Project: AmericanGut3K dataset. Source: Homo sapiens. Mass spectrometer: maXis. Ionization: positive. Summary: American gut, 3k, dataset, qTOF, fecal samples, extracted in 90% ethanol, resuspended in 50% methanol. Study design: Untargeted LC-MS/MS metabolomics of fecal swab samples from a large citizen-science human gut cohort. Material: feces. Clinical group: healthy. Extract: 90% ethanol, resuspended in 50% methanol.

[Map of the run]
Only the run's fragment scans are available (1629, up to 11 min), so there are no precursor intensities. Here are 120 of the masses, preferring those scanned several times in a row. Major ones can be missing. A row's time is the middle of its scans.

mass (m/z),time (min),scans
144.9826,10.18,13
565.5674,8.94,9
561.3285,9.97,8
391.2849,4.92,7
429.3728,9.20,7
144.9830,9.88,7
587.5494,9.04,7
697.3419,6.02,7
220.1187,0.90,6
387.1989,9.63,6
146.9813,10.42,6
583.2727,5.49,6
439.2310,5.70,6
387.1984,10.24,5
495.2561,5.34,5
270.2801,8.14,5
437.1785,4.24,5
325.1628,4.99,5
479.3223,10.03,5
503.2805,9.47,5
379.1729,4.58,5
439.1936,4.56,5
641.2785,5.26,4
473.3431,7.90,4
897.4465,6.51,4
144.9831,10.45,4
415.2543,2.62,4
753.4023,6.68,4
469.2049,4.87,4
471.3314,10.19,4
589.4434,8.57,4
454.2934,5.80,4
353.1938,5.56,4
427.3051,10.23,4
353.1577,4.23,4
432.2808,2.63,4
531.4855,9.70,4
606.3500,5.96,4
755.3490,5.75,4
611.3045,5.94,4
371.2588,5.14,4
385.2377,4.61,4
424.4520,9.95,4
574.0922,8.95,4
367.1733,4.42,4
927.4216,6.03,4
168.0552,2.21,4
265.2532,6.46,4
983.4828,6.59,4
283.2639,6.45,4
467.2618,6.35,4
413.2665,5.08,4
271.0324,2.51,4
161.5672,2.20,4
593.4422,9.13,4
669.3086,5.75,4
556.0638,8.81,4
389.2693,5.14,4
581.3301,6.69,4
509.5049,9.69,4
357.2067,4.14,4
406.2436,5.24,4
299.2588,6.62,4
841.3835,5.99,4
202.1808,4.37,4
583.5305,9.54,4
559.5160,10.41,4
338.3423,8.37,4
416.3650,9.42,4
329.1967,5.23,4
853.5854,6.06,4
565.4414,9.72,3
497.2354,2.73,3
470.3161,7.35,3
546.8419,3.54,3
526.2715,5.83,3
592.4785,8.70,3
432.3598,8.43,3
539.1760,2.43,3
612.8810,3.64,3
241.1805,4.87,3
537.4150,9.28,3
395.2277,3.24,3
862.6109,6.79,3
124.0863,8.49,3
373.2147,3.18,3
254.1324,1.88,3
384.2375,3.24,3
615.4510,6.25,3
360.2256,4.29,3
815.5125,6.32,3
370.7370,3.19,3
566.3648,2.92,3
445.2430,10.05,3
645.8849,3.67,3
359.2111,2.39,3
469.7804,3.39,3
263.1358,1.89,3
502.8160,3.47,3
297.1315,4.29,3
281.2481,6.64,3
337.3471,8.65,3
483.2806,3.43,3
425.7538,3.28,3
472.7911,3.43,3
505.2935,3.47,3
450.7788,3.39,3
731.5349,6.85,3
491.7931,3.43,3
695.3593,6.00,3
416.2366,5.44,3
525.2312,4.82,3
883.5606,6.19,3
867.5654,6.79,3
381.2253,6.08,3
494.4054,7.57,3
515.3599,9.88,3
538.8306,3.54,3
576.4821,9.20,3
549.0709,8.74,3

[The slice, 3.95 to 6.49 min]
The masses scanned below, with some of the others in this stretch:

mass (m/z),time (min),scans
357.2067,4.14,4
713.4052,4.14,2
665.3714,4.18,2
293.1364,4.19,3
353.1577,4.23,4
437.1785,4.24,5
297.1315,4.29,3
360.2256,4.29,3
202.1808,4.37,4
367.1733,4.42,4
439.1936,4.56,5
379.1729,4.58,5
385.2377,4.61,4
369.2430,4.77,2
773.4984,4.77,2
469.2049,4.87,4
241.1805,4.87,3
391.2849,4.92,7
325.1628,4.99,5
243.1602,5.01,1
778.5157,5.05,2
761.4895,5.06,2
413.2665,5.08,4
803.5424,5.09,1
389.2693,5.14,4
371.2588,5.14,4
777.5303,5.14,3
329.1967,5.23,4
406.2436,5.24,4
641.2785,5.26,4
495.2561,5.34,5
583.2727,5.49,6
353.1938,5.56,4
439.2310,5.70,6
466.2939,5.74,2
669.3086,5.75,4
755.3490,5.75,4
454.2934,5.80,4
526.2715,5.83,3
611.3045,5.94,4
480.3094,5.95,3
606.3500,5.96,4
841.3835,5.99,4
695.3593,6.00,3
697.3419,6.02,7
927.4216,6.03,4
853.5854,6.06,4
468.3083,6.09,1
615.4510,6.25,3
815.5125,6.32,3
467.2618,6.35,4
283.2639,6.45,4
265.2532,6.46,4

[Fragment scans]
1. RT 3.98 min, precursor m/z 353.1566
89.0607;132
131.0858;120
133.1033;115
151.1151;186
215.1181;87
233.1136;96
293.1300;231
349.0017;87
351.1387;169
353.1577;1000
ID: Tentative composition C16H26NaO7+.

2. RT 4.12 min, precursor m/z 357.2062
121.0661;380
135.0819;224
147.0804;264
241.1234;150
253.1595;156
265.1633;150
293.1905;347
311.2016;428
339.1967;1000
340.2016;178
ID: C22H29O4+; most likely C22H28O4 as [M+H]+. No structure assigned. Estimated probability 0.95. Class: Steroids and steroid derivatives.
Candidates for C22H28O4 [M+H]+, with the chance of each: CC(C(=O)O)C1CCC2C3CCC4=CC(=O)C=CC4(C)C3C(=O)CC12C, p=0.08 | CC1CC2C3CCC4=CC(=O)C=CC4(C)C3CCC2(C)C1C(=O)C(=O)O, p=0.05 | CC(C(=O)O)C1CCC2C3CCC4=CC(=O)C=CC4(C)C3CC(=O)C12C (in silico), p=0.05 | CC1CC2C3CCC4=CC(=O)C=CC4(C)C34OC4CC2(C)C1C(=O)CO, p=0.04 | something else, p=0.78
Peak formulas, by exact mass: 339.1967 C22H27O3+ loss of H2O | 311.2016 C21H27O2+ loss of CH2O2 | 293.1905 C21H25O+ loss of CH2O2 + H2O | 253.1595 C18H21O+ | 147.0804 C10H11O+

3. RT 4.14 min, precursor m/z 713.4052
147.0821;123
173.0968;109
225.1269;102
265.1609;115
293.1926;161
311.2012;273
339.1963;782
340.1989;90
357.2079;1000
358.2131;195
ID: Appears at about the same time as scan 2, and the two masses fit one molecule, C22H28O4, as [M+H]+ there and [2M+H]+ here. The ion is then C44H57O8+.

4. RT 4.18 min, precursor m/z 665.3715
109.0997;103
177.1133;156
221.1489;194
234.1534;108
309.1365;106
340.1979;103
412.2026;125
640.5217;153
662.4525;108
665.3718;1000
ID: Tentative composition C32H57O14+. This scan alone may not settle the call.

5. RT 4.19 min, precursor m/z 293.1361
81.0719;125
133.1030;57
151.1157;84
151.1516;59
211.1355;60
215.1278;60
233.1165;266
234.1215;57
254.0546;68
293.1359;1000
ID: Tentative composition C14H22NaO5+.

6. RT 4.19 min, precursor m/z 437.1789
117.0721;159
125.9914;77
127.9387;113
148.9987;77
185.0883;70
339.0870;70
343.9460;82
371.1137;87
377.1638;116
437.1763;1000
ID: Tentative composition C20H30NaO9+. This scan alone may not settle the call.

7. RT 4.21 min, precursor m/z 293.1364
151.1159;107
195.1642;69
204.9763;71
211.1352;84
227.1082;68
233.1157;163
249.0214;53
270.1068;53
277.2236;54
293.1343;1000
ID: Tentative composition C14H22NaO5+. This scan alone may not settle the call.

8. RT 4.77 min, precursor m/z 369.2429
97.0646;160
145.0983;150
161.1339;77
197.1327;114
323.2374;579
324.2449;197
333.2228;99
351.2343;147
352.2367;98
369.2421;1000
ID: Ion formula C24H33O3+; adduct and structure open. Estimated probability 0.93.
Peak formulas, by exact mass: 369.2421 C24H33O3+ (precursor) | 352.2367 C24H32O2+• | 324.2449 C23H32O+• | 323.2374 C23H31O+ loss of CH2O2 | 197.1327 C15H17+ | 97.0646 C6H9O+

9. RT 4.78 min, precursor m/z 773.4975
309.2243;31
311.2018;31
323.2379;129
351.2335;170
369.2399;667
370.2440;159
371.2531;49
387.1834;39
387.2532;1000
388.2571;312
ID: Ion formula C48H69O8+; adduct and structure open. Estimated probability 0.93. Class: Steroids and steroid derivatives.
Peak formulas, by exact mass: 387.2532 C24H35O4+ | 369.2399 C24H33O3+ | 323.2379 C23H31O+

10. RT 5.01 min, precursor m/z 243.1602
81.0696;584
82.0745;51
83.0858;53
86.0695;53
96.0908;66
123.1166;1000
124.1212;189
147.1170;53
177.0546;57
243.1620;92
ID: C13H23O4+; most likely C13H22O4 as [M+H]+. No structure assigned. Estimated probability 0.91.
Peak formulas, by exact mass: 147.1170 C11H15+ | 123.1166 C9H15+ | 83.0858 C6H11+ | 81.0696 C6H9+

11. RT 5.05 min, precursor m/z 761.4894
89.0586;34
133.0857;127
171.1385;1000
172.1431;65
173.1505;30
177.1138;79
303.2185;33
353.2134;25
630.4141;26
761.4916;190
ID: Tentatively CCCCCCCC(=O)OCCOCCOCCOCCOCCOCCOCCOCCOCCOCCOCCOCCOCCOCCO (C36H72O16, [M+H]+). Estimated probability 0.66. Class: Fatty Acyls.
Candidates for C36H72O16 [M+H]+, with the chance of each: CCCCCCCC(=O)OCCOCCOCCOCCOCCOCCOCCOCCOCCOCCOCCOCCOCCOCCO, p=0.66 | CCCCC(CC)C(=O)OCCOCCOCCOCCOCCOCCOCCOCCOCCOCCOCCOCCOCCOCCO, p=0.06 | something else, p=0.28
Peak formulas, by exact mass: 761.4916 C36H73O16+ (precursor) | 171.1385 C10H19O2+

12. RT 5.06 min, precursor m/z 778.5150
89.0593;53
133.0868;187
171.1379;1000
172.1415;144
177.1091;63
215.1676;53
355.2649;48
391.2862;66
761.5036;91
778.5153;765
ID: Appears at about the same time as scan 11, and the two masses fit one molecule, C36H72O16, as [M+H]+ there and [M+NH4]+ here. That would make the ion C36H76NO16+.
Peak formulas, by exact mass: 778.5153 C36H76NO16+ (precursor) | 171.1379 C10H19O2+ | 89.0593 C4H9O2+

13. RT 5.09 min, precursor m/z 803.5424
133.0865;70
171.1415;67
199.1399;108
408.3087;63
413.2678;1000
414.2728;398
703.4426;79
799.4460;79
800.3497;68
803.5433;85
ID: Ion formula C48H76NaO8+; adduct and structure open. Estimated probability 0.99. Class: Steroids and steroid derivatives.

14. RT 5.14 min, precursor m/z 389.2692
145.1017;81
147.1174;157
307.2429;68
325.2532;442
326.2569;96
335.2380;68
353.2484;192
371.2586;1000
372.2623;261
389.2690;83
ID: Ion formula C24H37O4+; adduct and structure open. Estimated probability 1.00.
Peak formulas, by exact mass: 389.2690 C24H37O4+ (precursor) | 371.2586 C24H35O3+ loss of H2O | 353.2484 C24H33O2+ loss of 2 H2O | 335.2380 C24H31O+ loss of 3 H2O | 325.2532 C23H33O+ loss of CH2O2 + H2O | 307.2429 C23H31+ | 147.1174 C11H15+ | 145.1017 C11H13+

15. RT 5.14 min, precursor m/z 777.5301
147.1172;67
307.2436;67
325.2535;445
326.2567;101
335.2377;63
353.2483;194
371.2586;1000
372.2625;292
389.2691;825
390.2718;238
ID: Ion formula C48H73O8+; adduct and structure open. Estimated probability 1.00. Class: Steroids and steroid derivatives.
Peak formulas, by exact mass: 389.2691 C24H37O4+ | 371.2586 C24H35O3+ | 353.2483 C24H33O2+ | 335.2377 C24H31O+ | 325.2535 C23H33O+ | 147.1172 C11H15+

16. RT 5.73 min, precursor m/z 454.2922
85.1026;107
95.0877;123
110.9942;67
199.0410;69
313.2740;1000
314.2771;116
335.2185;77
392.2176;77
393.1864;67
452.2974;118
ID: Level 3: LPE 16:0 | C21H44NO7P | [M+H]+.
Peak formulas, by exact mass: 392.2176 C18H35NO6P+ | 313.2740 C19H37O3+

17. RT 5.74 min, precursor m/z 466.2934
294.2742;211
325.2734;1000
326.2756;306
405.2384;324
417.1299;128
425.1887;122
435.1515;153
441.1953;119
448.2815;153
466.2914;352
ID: [M+H]+ of LPE 17:1, C22H44NO7P (rule-based lipid annotation).
Peak formulas, by exact mass: 466.2914 C22H45NO7P+ (precursor) | 448.2815 C22H43NO6P+ loss of H2O | 405.2384 C20H38O6P+ loss of C2H7NO | 325.2734 C20H37O3+

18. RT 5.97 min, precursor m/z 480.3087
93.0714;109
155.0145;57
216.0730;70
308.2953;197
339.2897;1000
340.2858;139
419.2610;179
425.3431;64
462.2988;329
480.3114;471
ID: Level 3: LPE 18:1 | C23H46NO7P | [M+H]+. The chain is known only by its carbons and double bonds.
Peak formulas, by exact mass: 480.3114 C23H47NO7P+ (precursor) | 462.2988 C23H45NO6P+ loss of H2O | 340.2858 C20H38NO3+ | 339.2897 C21H39O3+ | 308.2953 C20H38NO+

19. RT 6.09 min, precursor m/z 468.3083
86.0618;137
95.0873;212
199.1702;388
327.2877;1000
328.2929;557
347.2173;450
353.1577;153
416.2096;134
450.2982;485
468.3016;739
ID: Lipid: LPE 17:0 (C22H46NO7P, [M+H]+).
Peak formulas, by exact mass: 450.2982 C22H45NO6P+ loss of H2O | 327.2877 C20H39O3+

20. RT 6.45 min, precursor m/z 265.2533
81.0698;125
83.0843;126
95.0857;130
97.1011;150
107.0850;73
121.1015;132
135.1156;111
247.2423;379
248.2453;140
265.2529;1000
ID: Ion formula C18H33O+; adduct and structure open. Estimated probability 1.00.
Peak formulas, by exact mass: 265.2529 C18H33O+ (precursor) | 247.2423 C18H31+ loss of H2O | 135.1156 C10H15+ | 121.1015 C9H13+ | 107.0850 C8H11+ | 97.1011 C7H13+ | 95.0857 C7H11+ | 81.0698 C6H9+

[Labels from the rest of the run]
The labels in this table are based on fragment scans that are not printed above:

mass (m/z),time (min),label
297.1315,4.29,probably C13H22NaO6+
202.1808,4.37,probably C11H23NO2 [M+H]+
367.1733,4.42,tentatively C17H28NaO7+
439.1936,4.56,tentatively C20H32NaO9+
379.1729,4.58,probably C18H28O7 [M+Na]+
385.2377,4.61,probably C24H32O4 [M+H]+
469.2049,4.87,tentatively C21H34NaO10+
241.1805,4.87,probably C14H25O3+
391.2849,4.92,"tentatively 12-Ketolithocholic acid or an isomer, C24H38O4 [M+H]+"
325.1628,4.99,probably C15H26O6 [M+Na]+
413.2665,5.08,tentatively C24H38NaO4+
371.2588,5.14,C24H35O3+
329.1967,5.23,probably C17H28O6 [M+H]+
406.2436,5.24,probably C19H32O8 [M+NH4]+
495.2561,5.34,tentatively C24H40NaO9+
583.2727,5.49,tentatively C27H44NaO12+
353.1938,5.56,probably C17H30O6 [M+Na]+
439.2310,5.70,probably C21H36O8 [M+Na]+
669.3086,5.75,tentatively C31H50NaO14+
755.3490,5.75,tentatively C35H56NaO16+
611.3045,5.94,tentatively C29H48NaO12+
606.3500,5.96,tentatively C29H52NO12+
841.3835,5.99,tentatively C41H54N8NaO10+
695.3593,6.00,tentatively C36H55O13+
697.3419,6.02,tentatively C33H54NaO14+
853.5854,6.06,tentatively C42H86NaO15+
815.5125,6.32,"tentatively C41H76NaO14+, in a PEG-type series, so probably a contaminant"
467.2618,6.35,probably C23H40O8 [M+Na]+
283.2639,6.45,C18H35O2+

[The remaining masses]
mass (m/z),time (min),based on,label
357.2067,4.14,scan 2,probably C22H28O4 [M+H]+
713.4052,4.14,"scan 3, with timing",probably [2M+H]+ of the molecule that gives 357.2067 (C22H28O4)
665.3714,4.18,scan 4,tentatively C32H57O14+
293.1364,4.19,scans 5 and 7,tentatively C14H22NaO5+
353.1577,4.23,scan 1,tentatively C16H26NaO7+
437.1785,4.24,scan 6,tentatively C20H30NaO9+
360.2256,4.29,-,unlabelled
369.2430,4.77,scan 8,C24H33O3+
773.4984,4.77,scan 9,C48H69O8+
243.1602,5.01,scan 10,probably C13H22O4 [M+H]+
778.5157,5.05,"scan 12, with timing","probably [M+NH4]+ of the molecule that gives 761.4895 (C36H72O16), usually a lab contaminant"
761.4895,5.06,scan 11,"tentatively CCCCCCCC(=O)OCCOCCOCCOCCOCCOCCOCCOCCOCCOCCOCCOCCOCCOCCO, C36H72O16 [M+H]+, usually a lab contaminant"
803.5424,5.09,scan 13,C48H76NaO8+
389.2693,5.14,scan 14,C24H37O4+
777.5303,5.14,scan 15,C48H73O8+
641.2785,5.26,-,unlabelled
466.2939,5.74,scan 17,"LPE 17:1, C22H44NO7P [M+H]+"
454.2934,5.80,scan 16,"LPE 16:0, C21H44NO7P [M+H]+"
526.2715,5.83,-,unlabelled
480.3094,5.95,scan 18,"LPE 18:1, C23H46NO7P [M+H]+"
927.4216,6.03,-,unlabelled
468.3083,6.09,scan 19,"LPE 17:0, C22H46NO7P [M+H]+"
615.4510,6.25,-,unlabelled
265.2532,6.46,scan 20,C18H33O+

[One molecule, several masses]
- At 4.14 min, 2 masses probably come from one molecule, C22H28O4: 357.2067 [M+H]+ and 713.4052 [2M+H]+.
- At 5.06 min, 2 masses probably come from one molecule, tentatively CCCCCCCC(=O)OCCOCCOCCOCCOCCOCCOCCOCCOCCOCCOCCOCCOCCOCCO (C36H72O16), usually a lab contaminant: 761.4895 [M+H]+ and 778.5157 [M+NH4]+.